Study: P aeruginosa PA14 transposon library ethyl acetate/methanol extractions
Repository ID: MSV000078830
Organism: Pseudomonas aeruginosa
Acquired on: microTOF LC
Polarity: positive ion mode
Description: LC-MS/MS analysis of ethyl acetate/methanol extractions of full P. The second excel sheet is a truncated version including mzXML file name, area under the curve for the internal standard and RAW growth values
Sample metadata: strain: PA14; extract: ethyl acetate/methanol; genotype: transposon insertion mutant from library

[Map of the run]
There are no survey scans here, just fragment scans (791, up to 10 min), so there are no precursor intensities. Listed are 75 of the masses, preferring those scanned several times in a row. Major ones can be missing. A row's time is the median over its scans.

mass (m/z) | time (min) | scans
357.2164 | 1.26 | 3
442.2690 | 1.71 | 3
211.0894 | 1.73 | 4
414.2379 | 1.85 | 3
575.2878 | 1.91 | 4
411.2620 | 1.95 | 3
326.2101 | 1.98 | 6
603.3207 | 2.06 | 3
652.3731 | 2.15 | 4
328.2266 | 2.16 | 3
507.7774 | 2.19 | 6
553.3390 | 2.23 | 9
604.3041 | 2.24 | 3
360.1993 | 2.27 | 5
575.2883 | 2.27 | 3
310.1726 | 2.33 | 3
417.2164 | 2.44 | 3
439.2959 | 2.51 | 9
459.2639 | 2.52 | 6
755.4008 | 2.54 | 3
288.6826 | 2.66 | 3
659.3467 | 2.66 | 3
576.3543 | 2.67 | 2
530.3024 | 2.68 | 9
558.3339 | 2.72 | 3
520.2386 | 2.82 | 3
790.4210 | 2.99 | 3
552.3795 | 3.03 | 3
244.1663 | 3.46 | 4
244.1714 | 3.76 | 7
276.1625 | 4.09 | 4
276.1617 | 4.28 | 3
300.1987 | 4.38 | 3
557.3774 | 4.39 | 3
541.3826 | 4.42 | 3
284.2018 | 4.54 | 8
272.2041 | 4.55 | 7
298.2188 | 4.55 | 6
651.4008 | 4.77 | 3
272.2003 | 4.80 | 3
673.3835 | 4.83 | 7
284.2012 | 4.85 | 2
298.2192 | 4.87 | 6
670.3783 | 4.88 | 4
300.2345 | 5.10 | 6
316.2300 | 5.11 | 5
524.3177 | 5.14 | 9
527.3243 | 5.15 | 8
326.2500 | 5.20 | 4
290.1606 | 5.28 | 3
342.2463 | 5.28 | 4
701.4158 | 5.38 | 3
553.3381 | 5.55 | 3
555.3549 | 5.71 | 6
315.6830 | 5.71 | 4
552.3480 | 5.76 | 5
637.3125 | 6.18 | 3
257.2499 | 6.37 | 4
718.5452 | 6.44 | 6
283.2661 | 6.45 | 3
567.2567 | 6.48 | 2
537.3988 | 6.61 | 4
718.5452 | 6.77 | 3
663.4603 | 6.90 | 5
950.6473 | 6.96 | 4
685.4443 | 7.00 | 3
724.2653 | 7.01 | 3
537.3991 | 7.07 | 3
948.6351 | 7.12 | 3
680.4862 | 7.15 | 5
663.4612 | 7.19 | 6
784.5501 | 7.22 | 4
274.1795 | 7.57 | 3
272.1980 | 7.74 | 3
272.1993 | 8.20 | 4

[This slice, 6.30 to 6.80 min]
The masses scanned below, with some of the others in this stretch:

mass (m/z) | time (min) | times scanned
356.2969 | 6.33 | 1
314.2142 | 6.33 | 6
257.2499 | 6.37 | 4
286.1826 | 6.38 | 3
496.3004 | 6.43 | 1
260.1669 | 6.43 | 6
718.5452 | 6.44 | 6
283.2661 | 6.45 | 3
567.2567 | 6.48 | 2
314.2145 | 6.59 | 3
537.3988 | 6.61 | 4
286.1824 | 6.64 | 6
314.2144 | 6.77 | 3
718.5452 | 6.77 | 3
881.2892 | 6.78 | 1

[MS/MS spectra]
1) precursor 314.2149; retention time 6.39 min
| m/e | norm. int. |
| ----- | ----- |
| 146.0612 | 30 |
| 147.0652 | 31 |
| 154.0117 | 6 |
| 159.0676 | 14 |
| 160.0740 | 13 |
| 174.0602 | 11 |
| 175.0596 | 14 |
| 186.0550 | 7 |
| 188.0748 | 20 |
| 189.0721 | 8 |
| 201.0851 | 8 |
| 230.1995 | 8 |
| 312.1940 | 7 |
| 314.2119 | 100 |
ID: Best ion formula, uncertain: C20H28NO2+. This scan alone may not settle the call.

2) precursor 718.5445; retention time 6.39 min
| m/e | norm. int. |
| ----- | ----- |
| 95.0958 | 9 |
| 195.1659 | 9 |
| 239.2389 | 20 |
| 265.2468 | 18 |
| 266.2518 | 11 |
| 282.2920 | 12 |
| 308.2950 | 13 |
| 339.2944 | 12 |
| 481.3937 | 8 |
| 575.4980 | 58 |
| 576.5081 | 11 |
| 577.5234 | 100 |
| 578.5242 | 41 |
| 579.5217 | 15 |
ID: Probably PE 34:1, C39H76NO8P, as [M+H]+.
Peak formulas, by exact mass: 239.2389 = C16H31O+ | 308.2950 = C20H38NO+ | 481.3937 = C29H53O5+ | 576.5081 = C33H71NO4P+ | 577.5234 = C37H69O4+

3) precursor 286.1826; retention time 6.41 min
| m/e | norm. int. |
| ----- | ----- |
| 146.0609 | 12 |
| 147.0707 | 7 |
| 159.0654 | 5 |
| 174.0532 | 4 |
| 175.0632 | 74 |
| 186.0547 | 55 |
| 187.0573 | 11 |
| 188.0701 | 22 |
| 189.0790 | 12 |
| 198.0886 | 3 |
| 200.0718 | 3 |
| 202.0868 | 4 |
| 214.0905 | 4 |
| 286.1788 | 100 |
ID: Likely calcium adduct ion: CaC15H29NNa+.

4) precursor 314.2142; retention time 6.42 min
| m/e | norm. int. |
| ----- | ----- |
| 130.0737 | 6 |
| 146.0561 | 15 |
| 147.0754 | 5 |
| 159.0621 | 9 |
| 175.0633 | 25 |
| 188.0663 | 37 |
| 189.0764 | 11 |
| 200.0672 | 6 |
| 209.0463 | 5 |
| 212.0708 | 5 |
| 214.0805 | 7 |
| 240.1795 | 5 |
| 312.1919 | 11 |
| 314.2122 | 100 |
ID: Likely metal adduct ion.

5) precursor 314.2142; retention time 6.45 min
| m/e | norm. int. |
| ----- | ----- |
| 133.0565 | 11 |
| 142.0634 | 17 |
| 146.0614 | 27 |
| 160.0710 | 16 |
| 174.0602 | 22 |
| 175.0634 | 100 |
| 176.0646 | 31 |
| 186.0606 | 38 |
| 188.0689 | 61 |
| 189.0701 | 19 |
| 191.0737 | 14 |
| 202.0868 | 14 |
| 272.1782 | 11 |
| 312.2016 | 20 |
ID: Best ion formula, uncertain: C20H28NO2+. This scan alone may not settle the call.
Peak formulas, by exact mass: 142.0634 = C10H8N+ | 146.0614 = C9H8NO+ | 188.0689 = C11H10NO2+ | 202.0868 = C12H12NO2+
Chance of each structure for C20H27NO2 [M+H]+: 1-hydroxy-2-[(Z)-undec-4-enyl]quinolin-4-one, CCCCCCC=CCCCc1cc(=O)c2ccccc2n1O, p=0.13 | other, p=0.87

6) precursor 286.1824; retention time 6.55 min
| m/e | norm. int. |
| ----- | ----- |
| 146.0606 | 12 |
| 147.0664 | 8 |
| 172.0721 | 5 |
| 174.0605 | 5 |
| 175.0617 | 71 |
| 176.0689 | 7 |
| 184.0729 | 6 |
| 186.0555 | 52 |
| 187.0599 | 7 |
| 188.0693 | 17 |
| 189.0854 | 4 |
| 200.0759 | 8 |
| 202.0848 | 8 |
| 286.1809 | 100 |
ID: Likely calcium adduct ion: CaC15H29NNa+.

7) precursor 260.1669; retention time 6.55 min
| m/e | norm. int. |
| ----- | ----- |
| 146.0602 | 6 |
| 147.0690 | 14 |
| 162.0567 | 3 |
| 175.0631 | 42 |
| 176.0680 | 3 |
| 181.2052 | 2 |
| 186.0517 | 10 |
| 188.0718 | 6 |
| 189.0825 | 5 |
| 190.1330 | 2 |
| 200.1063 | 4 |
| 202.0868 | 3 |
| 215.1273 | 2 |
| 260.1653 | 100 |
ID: C16H22NO2+; most likely C16H21NO2 as [M+H]+. No structure assigned.
Peak formulas, by exact mass: 146.0602 = C9H8NO+ | 162.0567 = C9H8NO2+ (loss of C7H14) | 188.0718 = C11H10NO2+ (loss of C5H12) | 200.1063 = C13H14NO+ (loss of C3H8O) | 202.0868 = C12H12NO2+ (loss of C4H10) | 260.1653 = precursor
Chance of each structure for C16H21NO2 [M+H]+: 2-heptyl-3-hydroxy-4(1H)-Quinolone, CCCCCCCc1nc2ccccc2c(O)c1O, p=0.38 | other, p=0.62

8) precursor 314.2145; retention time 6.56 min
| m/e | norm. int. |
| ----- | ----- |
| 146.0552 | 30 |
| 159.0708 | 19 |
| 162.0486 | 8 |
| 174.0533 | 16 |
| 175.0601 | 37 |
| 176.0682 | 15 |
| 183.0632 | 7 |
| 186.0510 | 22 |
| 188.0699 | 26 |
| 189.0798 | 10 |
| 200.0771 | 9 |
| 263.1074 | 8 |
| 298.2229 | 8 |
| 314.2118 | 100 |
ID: Likely metal adduct ion.

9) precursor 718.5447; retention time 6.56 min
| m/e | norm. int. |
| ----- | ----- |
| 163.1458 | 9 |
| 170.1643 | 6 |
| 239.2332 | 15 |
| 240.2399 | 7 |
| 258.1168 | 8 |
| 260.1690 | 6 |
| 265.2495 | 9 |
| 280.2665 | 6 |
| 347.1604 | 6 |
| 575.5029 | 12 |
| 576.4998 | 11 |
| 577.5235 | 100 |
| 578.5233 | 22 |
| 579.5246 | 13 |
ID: C39H77NO8P+; most likely C39H76NO8P as [M+H]+. No structure assigned. Class: Glycerophospholipids.
Peak formulas, by exact mass: 265.2495 = C18H33O+ | 280.2665 = C18H34NO+ | 575.5029 = C37H67O4+ | 576.4998 = C36H66NO4+ | 577.5235 = C37H69O4+ | 578.5233 = C33H73NO4P+

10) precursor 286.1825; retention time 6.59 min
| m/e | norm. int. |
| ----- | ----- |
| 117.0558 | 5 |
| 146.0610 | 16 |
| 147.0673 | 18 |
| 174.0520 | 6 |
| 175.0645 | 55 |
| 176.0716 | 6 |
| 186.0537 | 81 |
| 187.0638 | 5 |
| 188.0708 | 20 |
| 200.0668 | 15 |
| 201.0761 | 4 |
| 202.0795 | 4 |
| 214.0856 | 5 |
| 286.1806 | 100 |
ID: Likely calcium adduct ion: CaC15H29NNa+.

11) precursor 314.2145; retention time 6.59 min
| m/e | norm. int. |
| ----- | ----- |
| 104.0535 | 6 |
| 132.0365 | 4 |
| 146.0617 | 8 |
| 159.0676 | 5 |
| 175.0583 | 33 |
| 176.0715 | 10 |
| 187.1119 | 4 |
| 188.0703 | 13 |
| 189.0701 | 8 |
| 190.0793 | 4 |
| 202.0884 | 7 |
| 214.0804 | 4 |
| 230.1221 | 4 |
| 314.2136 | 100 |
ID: Best ion formula, uncertain: C20H28NO2+. This scan alone may not settle the call.

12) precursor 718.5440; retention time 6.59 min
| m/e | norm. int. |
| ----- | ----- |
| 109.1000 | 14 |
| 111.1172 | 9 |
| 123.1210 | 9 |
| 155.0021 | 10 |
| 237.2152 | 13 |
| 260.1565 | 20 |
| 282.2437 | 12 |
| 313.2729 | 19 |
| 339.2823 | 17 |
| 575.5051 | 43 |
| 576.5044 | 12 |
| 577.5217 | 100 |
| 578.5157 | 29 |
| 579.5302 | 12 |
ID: Probably PE 34:1, C39H76NO8P, as [M+H]+.
Peak formulas, by exact mass: 109.1000 = C8H13+ | 111.1172 = C8H15+ | 282.2437 = C17H32NO2+ | 313.2729 = C19H37O3+ | 575.5051 = C37H67O4+ | 577.5217 = C37H69O4+ | 578.5157 = C36H68NO4+

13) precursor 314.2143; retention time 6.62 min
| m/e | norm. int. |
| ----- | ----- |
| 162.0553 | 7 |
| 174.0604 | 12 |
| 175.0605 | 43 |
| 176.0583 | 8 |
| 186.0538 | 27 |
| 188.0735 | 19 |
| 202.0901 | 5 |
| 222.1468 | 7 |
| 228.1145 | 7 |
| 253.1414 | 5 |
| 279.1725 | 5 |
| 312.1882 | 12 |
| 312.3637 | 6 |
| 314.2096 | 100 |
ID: Best ion formula, uncertain: C20H28NO2+. This scan alone may not settle the call.

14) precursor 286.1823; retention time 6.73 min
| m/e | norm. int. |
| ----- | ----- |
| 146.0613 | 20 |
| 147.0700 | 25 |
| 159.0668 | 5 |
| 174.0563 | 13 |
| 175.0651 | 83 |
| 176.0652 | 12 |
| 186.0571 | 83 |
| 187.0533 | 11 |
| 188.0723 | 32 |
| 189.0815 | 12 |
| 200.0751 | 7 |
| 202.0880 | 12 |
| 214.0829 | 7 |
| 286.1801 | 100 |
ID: Likely calcium adduct ion: CaC15H29NNa+.

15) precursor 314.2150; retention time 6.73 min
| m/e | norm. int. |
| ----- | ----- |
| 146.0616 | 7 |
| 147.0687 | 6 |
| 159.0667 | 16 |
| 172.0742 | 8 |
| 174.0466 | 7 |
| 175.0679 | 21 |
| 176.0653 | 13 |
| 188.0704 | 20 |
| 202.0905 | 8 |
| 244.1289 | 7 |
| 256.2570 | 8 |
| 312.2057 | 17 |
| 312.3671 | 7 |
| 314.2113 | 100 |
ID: Best ion formula, uncertain: C20H28NO2+.

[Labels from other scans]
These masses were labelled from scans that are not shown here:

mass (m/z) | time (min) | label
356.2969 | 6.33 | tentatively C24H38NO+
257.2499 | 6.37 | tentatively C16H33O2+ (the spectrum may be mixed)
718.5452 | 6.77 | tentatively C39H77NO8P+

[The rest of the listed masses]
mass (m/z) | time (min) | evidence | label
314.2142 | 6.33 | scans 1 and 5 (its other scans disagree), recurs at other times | tentatively C20H28NO2+ (perhaps background, or a peak's tail)
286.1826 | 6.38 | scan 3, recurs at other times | probably a calcium adduct ion (perhaps background, or a peak's tail)
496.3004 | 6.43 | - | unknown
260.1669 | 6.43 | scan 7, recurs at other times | probably C16H21NO2 [M+H]+ (perhaps background, or a peak's tail)
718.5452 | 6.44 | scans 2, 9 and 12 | likely PE 34:1, C39H76NO8P [M+H]+
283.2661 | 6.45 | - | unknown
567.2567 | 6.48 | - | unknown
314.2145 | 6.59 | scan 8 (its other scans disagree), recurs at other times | probably a metal adduct ion (perhaps background, or a peak's tail)
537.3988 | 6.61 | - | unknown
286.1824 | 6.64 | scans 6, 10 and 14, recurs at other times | probably a calcium adduct ion (perhaps background, or a peak's tail)
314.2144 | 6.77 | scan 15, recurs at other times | tentatively C20H28NO2+ (perhaps background, or a peak's tail)
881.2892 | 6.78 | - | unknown